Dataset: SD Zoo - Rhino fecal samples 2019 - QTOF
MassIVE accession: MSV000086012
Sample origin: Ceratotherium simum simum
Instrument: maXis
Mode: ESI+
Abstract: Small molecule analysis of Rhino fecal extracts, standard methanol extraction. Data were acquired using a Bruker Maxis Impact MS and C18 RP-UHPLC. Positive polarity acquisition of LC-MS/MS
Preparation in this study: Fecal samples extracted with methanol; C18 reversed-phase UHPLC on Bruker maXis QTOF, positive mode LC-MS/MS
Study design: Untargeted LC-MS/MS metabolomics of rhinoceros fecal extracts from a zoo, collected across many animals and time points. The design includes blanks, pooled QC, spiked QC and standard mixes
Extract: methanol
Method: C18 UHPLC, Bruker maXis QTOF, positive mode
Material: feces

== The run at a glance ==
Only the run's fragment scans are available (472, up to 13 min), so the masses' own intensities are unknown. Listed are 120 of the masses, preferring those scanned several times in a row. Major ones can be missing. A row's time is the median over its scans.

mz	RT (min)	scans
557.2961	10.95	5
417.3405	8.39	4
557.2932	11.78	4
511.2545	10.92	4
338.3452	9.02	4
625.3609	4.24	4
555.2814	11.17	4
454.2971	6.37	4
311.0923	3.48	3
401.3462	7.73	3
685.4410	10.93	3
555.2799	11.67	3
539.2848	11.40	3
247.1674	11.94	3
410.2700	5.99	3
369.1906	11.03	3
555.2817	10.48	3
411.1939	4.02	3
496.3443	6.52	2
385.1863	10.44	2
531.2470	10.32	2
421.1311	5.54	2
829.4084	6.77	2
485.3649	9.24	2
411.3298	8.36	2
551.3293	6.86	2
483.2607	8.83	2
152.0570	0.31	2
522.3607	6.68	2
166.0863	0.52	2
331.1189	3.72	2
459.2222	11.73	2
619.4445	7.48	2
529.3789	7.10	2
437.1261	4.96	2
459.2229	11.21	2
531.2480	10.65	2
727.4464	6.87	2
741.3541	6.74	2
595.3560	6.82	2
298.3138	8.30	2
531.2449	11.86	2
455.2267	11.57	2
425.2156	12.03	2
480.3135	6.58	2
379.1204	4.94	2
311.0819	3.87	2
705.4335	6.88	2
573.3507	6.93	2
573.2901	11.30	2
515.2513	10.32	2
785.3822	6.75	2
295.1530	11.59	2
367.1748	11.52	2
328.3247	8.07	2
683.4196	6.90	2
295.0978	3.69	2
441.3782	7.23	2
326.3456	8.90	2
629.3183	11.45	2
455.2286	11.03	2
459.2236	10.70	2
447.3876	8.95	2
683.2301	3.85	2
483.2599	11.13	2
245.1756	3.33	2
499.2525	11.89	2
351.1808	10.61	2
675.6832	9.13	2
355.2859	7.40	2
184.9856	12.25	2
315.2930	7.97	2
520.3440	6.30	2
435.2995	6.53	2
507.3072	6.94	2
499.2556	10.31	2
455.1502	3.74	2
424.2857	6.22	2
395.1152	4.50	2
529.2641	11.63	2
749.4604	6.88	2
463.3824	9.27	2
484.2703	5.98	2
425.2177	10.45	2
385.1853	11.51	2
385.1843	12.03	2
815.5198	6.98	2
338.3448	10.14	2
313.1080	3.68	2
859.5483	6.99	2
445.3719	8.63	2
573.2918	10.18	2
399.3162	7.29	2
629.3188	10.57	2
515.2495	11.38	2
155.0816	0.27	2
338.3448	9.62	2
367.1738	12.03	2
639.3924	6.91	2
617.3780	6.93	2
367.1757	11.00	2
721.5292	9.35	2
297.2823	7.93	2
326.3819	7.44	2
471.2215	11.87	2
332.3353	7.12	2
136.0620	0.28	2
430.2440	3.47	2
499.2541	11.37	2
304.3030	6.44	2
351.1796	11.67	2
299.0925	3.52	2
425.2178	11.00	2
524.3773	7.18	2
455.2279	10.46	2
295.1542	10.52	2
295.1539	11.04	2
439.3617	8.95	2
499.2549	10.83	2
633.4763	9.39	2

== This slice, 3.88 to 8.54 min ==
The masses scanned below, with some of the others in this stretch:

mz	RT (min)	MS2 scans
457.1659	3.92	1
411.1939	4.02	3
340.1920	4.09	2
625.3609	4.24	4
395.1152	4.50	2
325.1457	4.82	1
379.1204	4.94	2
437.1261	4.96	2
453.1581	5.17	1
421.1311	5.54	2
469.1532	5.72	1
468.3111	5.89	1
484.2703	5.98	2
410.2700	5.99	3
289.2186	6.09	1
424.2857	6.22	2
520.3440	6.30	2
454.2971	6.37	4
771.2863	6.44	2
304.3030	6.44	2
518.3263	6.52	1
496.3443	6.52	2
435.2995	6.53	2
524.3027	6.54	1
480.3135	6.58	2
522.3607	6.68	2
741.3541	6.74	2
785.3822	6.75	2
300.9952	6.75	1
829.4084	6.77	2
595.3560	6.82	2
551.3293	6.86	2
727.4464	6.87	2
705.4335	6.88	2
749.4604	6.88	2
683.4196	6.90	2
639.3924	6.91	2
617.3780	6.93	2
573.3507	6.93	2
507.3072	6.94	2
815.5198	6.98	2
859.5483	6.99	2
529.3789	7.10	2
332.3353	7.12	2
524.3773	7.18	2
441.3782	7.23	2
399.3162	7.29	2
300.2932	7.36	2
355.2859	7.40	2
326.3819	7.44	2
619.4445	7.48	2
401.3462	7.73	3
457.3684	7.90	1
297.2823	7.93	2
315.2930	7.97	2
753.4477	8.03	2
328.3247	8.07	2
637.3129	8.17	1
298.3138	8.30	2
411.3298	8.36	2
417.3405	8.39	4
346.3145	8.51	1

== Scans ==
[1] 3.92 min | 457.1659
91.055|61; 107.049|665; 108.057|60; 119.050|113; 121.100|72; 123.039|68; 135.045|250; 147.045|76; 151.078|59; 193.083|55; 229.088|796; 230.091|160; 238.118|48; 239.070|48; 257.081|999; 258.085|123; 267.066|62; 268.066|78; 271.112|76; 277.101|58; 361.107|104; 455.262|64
Composition C28H25O6+; not identified further. Estimated probability 0.98.
Annotated peaks: 91.055 C7H7+; 107.049 C7H7O+; 119.050 C8H7O+; 121.100 C9H13+; 135.045 C8H7O2+; 147.045 C9H7O2+; 151.078 C9H11O2+; 229.088 C14H13O3+; 239.070 C15H11O3+; 257.081 C15H13O4+; 267.066 C16H11O4+; 271.112 C20H15O+; 277.101 C22H13+; 361.107 C22H17O5+

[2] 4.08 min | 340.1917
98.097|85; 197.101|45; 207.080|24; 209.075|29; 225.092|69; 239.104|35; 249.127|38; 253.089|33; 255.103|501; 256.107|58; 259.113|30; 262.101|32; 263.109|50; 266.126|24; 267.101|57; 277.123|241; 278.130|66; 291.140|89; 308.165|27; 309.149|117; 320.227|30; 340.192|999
Composition C21H26NO3+; not identified further. Estimated probability 0.99.
Annotated peaks: 98.097 C6H12N+; 207.080 C15H11O+; 225.092 C15H13O2+; 249.127 C18H17O+; 253.089 C16H13O3+; 255.103 C16H15O3+; 259.113 C19H15O+; 263.109 C18H15O2+; 267.101 C17H15O3+; 277.123 C19H17O2+; 291.140 C20H19O2+; 308.165 C20H22NO2+; 309.149 C20H21O3+; 340.192 C21H26NO3+ precursor

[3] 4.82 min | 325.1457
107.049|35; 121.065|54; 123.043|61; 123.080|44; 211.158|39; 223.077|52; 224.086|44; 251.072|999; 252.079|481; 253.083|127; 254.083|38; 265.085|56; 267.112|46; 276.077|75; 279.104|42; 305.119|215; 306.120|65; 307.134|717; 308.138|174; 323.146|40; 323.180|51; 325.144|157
C20H21O4+; most likely C20H20O4 as [M+H]+. No structure assigned. Estimated probability 0.94.
Annotated peaks: 121.065 C8H9O+; 123.080 C8H11O+; 223.077 C15H11O2+; 251.072 C16H11O3+; 265.085 C17H13O3+; 279.104 C18H15O3+; 307.134 C20H19O3+; 325.144 C20H21O4+ precursor

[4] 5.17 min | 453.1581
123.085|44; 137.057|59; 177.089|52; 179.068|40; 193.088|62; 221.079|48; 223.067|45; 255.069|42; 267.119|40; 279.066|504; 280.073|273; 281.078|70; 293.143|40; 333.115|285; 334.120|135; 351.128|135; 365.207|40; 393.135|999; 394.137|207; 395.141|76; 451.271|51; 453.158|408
Composition C25H25O8+; not identified further. Estimated probability 0.99.
Annotated peaks: 193.088 C11H13O3+; 255.069 C15H11O4+; 279.066 C17H11O4+; 333.115 C21H17O4+; 351.128 C21H19O5+; 393.135 C23H21O6+; 453.158 C25H25O8+ precursor

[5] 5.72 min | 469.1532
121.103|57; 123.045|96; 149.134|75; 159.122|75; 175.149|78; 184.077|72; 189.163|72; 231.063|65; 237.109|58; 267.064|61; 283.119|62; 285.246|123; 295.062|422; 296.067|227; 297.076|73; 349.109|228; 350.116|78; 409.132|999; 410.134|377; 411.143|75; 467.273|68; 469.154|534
C25H25O9+; most likely C25H24O9 as [M+H]+. No structure assigned. A better scan would help confirm this. Estimated probability 0.78.
Annotated peaks: 121.103 C9H13+; 149.134 C11H17+; 175.149 C13H19+; 283.119 C14H19O6+; 295.062 C17H11O5+; 297.076 C17H13O5+; 349.109 C21H17O5+; 409.132 C23H21O7+; 411.143 C23H23O7+; 469.154 C25H25O9+ precursor
Candidates for C25H24O9 [M+H]+, with the chance of each: 0.06 CC(=O)OC(C1COc2cc(O)c3c(=O)cc(-c4cccc(O)c4)oc3c21)C(C)(C)OC(C)=O (in silico); 0.04 COc1c(-c2ccc(O)cc2)oc2c3c(ccc2c1=O)OC(C)(C)C(OC(C)=O)C3OC(C)=O; 0.90 none of these

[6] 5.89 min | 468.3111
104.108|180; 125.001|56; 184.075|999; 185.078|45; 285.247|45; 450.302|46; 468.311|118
Composition C22H47NO7P+; not identified further. Estimated probability 1.00. Likely class: Glycerophospholipids.
Annotated peaks: 104.108 C5H14NO+; 125.001 C2H6O4P+; 184.075 C5H15NO4P+; 450.302 C22H45NO6P+; 468.311 C22H47NO7P+ precursor

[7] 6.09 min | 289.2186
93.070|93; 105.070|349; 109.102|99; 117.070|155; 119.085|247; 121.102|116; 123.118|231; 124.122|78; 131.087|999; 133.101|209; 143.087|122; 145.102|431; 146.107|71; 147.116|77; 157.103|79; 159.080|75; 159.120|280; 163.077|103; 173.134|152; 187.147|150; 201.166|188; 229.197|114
Composition C19H29O2+; not identified further. Estimated probability 1.00.
Annotated peaks: 93.070 C7H9+; 105.070 C8H9+; 109.102 C8H13+; 117.070 C9H9+; 119.085 C9H11+; 121.102 C9H13+; 123.118 C9H15+; 131.087 C10H11+; 133.101 C10H13+; 143.087 C11H11+; 145.102 C11H13+; 147.116 C11H15+; 157.103 C12H13+; 163.077 C10H11O2+; 173.134 C13H17+; 201.166 C15H21+; 229.197 C17H25+

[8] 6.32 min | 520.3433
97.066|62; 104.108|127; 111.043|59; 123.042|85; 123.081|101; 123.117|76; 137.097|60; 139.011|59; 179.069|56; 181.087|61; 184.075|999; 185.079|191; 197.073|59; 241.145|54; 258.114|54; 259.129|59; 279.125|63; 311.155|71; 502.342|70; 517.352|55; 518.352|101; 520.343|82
Tentatively the lipid LPC 18:2 (C26H50NO7P, [M+H]+). Estimated probability 0.56.
Annotated peaks: 97.066 C6H9O+; 104.108 C5H14NO+; 111.043 C6H7O2+; 123.081 C8H11O+; 123.117 C9H15+; 137.097 C9H13O+; 181.087 C10H13O3+; 241.145 C13H21O4+; 520.343 C26H51NO7P+ precursor

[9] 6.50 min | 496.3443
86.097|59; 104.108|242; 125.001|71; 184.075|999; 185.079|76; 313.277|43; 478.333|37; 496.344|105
Composition C24H51NO7P+; not identified further. Estimated probability 0.99.
Annotated peaks: 86.097 C5H12N+; 104.108 C5H14NO+; 125.001 C2H6O4P+; 184.075 C5H15NO4P+; 313.277 C19H37O3+; 496.344 C24H51NO7P+ precursor

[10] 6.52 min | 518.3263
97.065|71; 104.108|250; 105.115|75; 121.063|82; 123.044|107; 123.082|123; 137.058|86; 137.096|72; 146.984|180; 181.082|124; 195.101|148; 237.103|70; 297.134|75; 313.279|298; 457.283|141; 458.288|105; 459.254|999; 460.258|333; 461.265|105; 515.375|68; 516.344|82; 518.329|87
Tentatively the lipid LPC 16:0 (C24H50NO7P, [M+Na]+). Estimated probability 0.61.
Annotated peaks: 104.108 C5H14NO+; 121.063 C6H10NaO+; 123.082 C8H11O+; 459.254 C21H41NaO7P+; 461.265 C21H43NaO7P+; 518.329 C24H50NNaO7P+ precursor

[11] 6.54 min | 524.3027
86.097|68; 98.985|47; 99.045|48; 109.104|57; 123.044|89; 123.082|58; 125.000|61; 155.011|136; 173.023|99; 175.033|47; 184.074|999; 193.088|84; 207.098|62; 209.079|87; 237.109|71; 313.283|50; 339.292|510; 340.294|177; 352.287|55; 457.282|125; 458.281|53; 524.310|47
Lipid LPS 18:1 (C24H46NO9P, [M+H]+); chains and positions are not fixed. Estimated probability 0.93.
Annotated peaks: 86.097 C5H12N+; 98.985 H4O4P+; 99.045 C5H7O2+; 109.104 C8H13+; 123.082 C8H11O+; 125.000 C2H6O4P+; 155.011 C3H8O5P+; 173.023 C3H10O6P+; 184.074 C5H15NO4P+; 193.088 C11H13O3+; 339.292 C21H39O3+; 352.287 C21H38NO3+

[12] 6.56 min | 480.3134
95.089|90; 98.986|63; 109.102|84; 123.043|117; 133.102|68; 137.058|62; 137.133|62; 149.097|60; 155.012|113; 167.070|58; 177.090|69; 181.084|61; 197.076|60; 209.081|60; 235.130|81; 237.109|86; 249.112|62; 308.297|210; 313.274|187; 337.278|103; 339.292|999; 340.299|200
C23H47NO7P+; most likely C23H46NO7P as [M+H]+. No structure assigned. A better scan would help confirm this. Estimated probability 0.85.
Annotated peaks: 98.986 H4O4P+; 109.102 C8H13+; 133.102 C10H13+; 137.133 C10H17+; 149.097 C10H13O+; 155.012 C3H8O5P+; 167.070 C9H11O3+; 177.090 C11H13O2+; 249.112 C14H17O4+; 308.297 C20H38NO+; 313.274 C19H37O3+; 337.278 C21H37O3+; 339.292 C21H39O3+

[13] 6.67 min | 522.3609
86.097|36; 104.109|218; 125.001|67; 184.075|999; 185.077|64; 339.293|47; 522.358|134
Composition C26H53NO7P+; not identified further. Estimated probability 1.00.
Annotated peaks: 104.109 C5H14NO+; 125.001 C2H6O4P+; 339.293 C21H39O3+; 522.358 C26H53NO7P+ precursor

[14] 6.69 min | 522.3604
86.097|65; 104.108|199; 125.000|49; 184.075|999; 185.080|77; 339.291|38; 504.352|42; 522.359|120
Composition C26H53NO7P+; not identified further. Estimated probability 1.00.
Annotated peaks: 86.097 C5H12N+; 104.108 C5H14NO+; 125.000 C2H6O4P+; 184.075 C5H15NO4P+; 504.352 C26H51NO6P+; 522.359 C26H53NO7P+ precursor

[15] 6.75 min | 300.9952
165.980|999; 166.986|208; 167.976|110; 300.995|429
C14H9N2S3+; most likely C14H8N2S3 as [M+H]+. No structure assigned. Estimated probability 0.95.
Annotated peaks: 165.980 C7H4NS2+; 300.995 C14H9N2S3+ precursor
Candidates for C14H8N2S3 [M+H]+, with the chance of each: 0.35 2-(1,3-benzothiazol-2-ylsulfanyl)-1,3-benzothiazole, c1ccc2sc(Sc3nc4ccccc4s3)nc2c1; 0.06 1-isothiocyanato-4-(4-isothiocyanatophenyl)sulfanylbenzene, S=C=Nc1ccc(Sc2ccc(N=C=S)cc2)cc1; 0.59 none of these

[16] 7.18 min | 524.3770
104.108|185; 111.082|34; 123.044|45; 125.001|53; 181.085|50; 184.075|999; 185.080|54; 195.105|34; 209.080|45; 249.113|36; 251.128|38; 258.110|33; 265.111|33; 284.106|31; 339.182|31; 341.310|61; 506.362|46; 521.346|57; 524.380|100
Composition C26H55NO7P+; not identified further. A better scan would help confirm this. Estimated probability 0.90.
Annotated peaks: 104.108 C5H14NO+; 125.001 C2H6O4P+; 181.085 C10H13O3+; 506.362 C26H53NO6P+; 524.380 C26H55NO7P+ precursor

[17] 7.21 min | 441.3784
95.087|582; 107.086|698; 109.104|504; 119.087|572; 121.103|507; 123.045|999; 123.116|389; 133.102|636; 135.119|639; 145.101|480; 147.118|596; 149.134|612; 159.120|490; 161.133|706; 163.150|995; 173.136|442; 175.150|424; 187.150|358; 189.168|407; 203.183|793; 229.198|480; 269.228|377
Composition C30H49O2+; not identified further. Estimated probability 1.00.
Annotated peaks: 95.087 C7H11+; 107.086 C8H11+; 119.087 C9H11+; 121.103 C9H13+; 123.116 C9H15+; 133.102 C10H13+; 135.119 C10H15+; 145.101 C11H13+; 147.118 C11H15+; 149.134 C11H17+; 161.133 C12H17+; 163.150 C12H19+; 175.150 C13H19+; 187.150 C14H19+; 203.183 C15H23+; 229.198 C17H25+; 269.228 C20H29+

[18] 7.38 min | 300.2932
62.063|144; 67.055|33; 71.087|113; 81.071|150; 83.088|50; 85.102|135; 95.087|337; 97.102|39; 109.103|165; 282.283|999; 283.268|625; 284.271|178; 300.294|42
Tentatively Palmitoylethanolamide, CCCCCCCCCCCCCCCC(=O)NCCO or a related isomer (C18H37NO2, [M+H]+). A better scan would help confirm this. Estimated probability 0.59.
Annotated peaks: 71.087 C5H11+; 81.071 C6H9+; 83.088 C6H11+; 85.102 C6H13+; 95.087 C7H11+; 109.103 C8H13+; 282.283 C18H36NO+; 283.268 C18H35O2+; 300.294 C18H38NO2+ precursor
Candidates for C18H37NO2 [M+H]+, with the chance of each: 0.48 Palmitoylethanolamide, CCCCCCCCCCCCCCCC(=O)NCCO; 0.52 none of these

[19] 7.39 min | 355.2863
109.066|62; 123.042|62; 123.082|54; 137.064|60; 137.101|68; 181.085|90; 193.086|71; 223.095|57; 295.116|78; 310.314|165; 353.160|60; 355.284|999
Ion formula probably C21H39O4+. A better scan would help confirm this.

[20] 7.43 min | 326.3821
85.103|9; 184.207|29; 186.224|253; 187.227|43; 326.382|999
Tentatively Didecyl-dimethylammonium, CCCCCCCCCC[N+](C)(C)CCCCCCCCCC or a related isomer (C22H48N, [M]+). A better scan would help confirm this. Estimated probability 0.70.
Annotated peaks: 184.207 C12H26N+; 186.224 C12H28N+; 326.382 C22H48N+ precursor

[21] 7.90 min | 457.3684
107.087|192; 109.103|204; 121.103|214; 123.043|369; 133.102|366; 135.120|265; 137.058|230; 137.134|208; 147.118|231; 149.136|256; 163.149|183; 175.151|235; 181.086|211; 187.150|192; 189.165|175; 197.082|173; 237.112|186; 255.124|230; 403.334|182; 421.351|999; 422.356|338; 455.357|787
Composition C30H49O3+; not identified further. Estimated probability 0.91.
Annotated peaks: 107.087 C8H11+; 109.103 C8H13+; 121.103 C9H13+; 133.102 C10H13+; 135.120 C10H15+; 137.134 C10H17+; 147.118 C11H15+; 163.149 C12H19+; 175.151 C13H19+; 181.086 C10H13O3+; 187.150 C14H19+; 189.165 C14H21+; 421.351 C30H45O+

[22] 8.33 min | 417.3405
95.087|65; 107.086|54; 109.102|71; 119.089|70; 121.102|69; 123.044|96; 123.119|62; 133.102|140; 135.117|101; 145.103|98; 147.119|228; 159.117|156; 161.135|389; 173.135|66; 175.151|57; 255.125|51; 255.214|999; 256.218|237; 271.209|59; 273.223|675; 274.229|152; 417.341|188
[M+H]+ of C27H44O3; probably Tigogenin, CC1CCC2(OC1)OC1CC3C4CCC5CC(O)CCC5(C)C4CCC3(C)C1C2C or a near isomer. Estimated probability 0.79. Likely class: Prenol lipids.
Annotated peaks: 95.087 C7H11+; 107.086 C8H11+; 109.102 C8H13+; 121.102 C9H13+; 123.119 C9H15+; 133.102 C10H13+; 135.117 C10H15+; 145.103 C11H13+; 147.119 C11H15+; 159.117 C12H15+; 161.135 C12H17+; 173.135 C13H17+; 175.151 C13H19+; 255.214 C19H27+; 271.209 C19H27O+; 273.223 C19H29O+; 417.341 C27H45O3+ precursor
Candidates for C27H44O3 [M+H]+, with the chance of each: 0.28 Tigogenin, CC1CCC2(OC1)OC1CC3C4CCC5CC(O)CCC5(C)C4CCC3(C)C1C2C; 0.07 CC1CCC2(OC1)OC1CC3C4CCC5CCCCC5(C)C4CC(O)C3(C)C1C2C; 0.06 CC1CCC2(OC1)OC1CC3C4CCC5CCC(O)CC5(C)C4CCC3(C)C1C2C; 0.06 CC1=C(CCC(C)CO)OC2CC3C4CCC5CC(O)CCC5(C)C4CCC3(C)C12; 0.04 CC1COC(C2OC3CC4C5CCC6CC(O)CCC6(C)C5CCC4(C)C3C2C)C1; 0.49 none of these

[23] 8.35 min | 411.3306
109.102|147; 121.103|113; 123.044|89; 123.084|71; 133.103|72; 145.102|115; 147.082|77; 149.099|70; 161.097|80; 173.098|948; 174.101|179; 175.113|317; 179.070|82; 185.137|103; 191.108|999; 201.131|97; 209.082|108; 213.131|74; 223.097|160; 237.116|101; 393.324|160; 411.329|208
Ion formula probably C28H43O2+. A better scan would help confirm this. Estimated probability 0.74.
Annotated peaks: 109.102 C8H13+; 121.103 C9H13+; 133.103 C10H13+; 145.102 C11H13+; 147.082 C10H11O+; 149.099 C10H13O+; 161.097 C11H13O+; 173.098 C12H13O+; 175.113 C12H15O+; 191.108 C12H15O2+; 201.131 C14H17O+; 213.131 C15H17O+; 411.329 C28H43O2+ precursor

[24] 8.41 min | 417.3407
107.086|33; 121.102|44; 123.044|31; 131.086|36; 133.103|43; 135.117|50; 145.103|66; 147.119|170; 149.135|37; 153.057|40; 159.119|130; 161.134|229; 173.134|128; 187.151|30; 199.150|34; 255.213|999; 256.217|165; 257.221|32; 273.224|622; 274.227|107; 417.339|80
[M+H]+ of C27H44O3; probably Tigogenin, CC1CCC2(OC1)OC1CC3C4CCC5CC(O)CCC5(C)C4CCC3(C)C1C2C or a near isomer. Estimated probability 0.79.
Annotated peaks: 121.102 C9H13+; 133.103 C10H13+; 135.117 C10H15+; 145.103 C11H13+; 147.119 C11H15+; 159.119 C12H15+; 161.134 C12H17+; 173.134 C13H17+; 255.213 C19H27+; 273.224 C19H29O+; 417.339 C27H45O3+ precursor
Candidates for C27H44O3 [M+H]+, with the chance of each: 0.28 Tigogenin, CC1CCC2(OC1)OC1CC3C4CCC5CC(O)CCC5(C)C4CCC3(C)C1C2C; 0.07 CC1CCC2(OC1)OC1CC3C4CCC5CCCCC5(C)C4CC(O)C3(C)C1C2C; 0.06 CC1CCC2(OC1)OC1CC3C4CCC5CCC(O)CC5(C)C4CCC3(C)C1C2C; 0.06 CC1=C(CCC(C)CO)OC2CC3C4CCC5CC(O)CCC5(C)C4CCC3(C)C12; 0.04 CC1COC(C2OC3CC4C5CCC6CC(O)CCC6(C)C5CCC4(C)C3C2C)C1; 0.49 none of these

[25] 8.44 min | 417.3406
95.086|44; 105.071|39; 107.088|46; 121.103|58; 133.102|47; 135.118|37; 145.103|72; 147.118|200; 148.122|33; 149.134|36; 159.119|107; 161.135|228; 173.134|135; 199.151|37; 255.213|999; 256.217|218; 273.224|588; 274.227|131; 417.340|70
[M+H]+ of C27H44O3; probably Tigogenin, CC1CCC2(OC1)OC1CC3C4CCC5CC(O)CCC5(C)C4CCC3(C)C1C2C or a near isomer. Estimated probability 0.79.
Annotated peaks: 95.086 C7H11+; 107.088 C8H11+; 121.103 C9H13+; 133.102 C10H13+; 145.103 C11H13+; 147.118 C11H15+; 159.119 C12H15+; 161.135 C12H17+; 173.134 C13H17+; 255.213 C19H27+; 273.224 C19H29O+; 417.340 C27H45O3+ precursor
Candidates for C27H44O3 [M+H]+, with the chance of each: 0.28 Tigogenin, CC1CCC2(OC1)OC1CC3C4CCC5CC(O)CCC5(C)C4CCC3(C)C1C2C; 0.07 CC1CCC2(OC1)OC1CC3C4CCC5CCCCC5(C)C4CC(O)C3(C)C1C2C; 0.06 CC1CCC2(OC1)OC1CC3C4CCC5CCC(O)CC5(C)C4CCC3(C)C1C2C; 0.06 CC1=C(CCC(C)CO)OC2CC3C4CCC5CC(O)CCC5(C)C4CCC3(C)C12; 0.04 CC1COC(C2OC3CC4C5CCC6CC(O)CCC6(C)C5CCC4(C)C3C2C)C1; 0.49 none of these

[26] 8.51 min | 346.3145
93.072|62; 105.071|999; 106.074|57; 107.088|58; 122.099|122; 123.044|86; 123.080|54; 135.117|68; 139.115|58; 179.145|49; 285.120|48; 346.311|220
C23H40NO+; most likely C23H39NO as [M+H]+. No structure assigned. Estimated probability 0.96.
Annotated peaks: 93.072 C7H9+; 105.071 C8H9+; 107.088 C8H11+; 122.099 C8H12N+; 123.080 C8H11O+; 135.117 C10H15+; 179.145 C12H19O+; 346.311 C23H40NO+ precursor
Candidates for C23H39NO [M+H]+, with the chance of each: 0.05 N-(2-phenylethyl)pentadecanamide, CCCCCCCCCCCCCCC(=O)NCCc1ccccc1; 0.95 none of these

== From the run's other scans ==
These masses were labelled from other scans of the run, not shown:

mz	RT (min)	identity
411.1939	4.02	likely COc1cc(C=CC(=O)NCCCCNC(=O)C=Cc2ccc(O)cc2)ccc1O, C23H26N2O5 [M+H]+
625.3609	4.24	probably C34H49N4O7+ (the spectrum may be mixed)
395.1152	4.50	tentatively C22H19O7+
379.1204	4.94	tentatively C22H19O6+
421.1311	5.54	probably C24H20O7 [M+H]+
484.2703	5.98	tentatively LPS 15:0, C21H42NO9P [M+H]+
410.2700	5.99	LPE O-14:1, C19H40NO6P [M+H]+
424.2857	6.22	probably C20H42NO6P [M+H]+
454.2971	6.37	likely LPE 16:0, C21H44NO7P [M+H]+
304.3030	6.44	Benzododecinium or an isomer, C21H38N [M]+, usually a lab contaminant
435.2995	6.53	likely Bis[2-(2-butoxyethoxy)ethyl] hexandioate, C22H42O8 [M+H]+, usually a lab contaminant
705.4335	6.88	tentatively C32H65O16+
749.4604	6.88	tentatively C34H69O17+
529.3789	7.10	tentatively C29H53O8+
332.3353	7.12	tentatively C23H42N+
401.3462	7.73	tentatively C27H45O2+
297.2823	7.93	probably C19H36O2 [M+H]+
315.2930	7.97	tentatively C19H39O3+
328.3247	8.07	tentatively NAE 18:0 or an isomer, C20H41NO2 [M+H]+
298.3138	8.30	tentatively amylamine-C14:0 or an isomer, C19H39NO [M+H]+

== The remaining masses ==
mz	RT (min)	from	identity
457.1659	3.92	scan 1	C28H25O6+
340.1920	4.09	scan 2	C21H26NO3+
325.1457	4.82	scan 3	probably C20H20O4 [M+H]+
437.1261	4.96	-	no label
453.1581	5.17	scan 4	C25H25O8+
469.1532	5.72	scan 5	probably C25H24O9 [M+H]+
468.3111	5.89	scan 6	C22H47NO7P+
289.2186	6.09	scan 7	C19H29O2+
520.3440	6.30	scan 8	tentatively LPC 18:2, C26H50NO7P [M+H]+
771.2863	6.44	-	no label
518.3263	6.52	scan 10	tentatively LPC 16:0, C24H50NO7P [M+Na]+
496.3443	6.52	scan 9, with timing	probably [M+H]+ of the molecule that gives 518.3263 (tentatively LPC 16:0)
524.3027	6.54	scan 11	LPS 18:1, C24H46NO9P [M+H]+
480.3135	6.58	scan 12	probably C23H46NO7P [M+H]+
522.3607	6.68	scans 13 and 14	C26H53NO7P+
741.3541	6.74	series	likely a PEG-type polymer or detergent, one of a series 44.026 Da apart in neutral mass
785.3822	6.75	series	likely a PEG-type polymer or detergent, one of a series 44.026 Da apart in neutral mass
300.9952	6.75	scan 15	probably C14H8N2S3 [M+H]+
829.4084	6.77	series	likely a PEG-type polymer or detergent, one of a series 44.026 Da apart in neutral mass
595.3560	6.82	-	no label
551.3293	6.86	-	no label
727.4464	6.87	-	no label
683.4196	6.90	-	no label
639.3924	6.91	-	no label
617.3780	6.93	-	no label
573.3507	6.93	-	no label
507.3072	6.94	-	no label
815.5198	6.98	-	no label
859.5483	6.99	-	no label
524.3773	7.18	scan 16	probably C26H55NO7P+
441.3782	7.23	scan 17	C30H49O2+
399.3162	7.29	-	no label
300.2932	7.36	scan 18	tentatively Palmitoylethanolamide or an isomer, C18H37NO2 [M+H]+
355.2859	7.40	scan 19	tentatively C21H39O4+
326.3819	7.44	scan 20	tentatively Didecyl-dimethylammonium or an isomer, C22H48N [M]+, usually a lab contaminant
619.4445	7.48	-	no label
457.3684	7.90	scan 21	C30H49O3+
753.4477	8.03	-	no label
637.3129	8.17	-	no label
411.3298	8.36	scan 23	tentatively C28H43O2+
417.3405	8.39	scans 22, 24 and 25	likely Tigogenin or an isomer, C27H44O3 [M+H]+
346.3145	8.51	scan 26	probably C23H39NO [M+H]+

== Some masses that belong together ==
- At 6.52 min, 2 masses probably come from one molecule, tentatively LPC 16:0 (C24H50NO7P): 518.3263 [M+Na]+ and 496.3443 [M+H]+.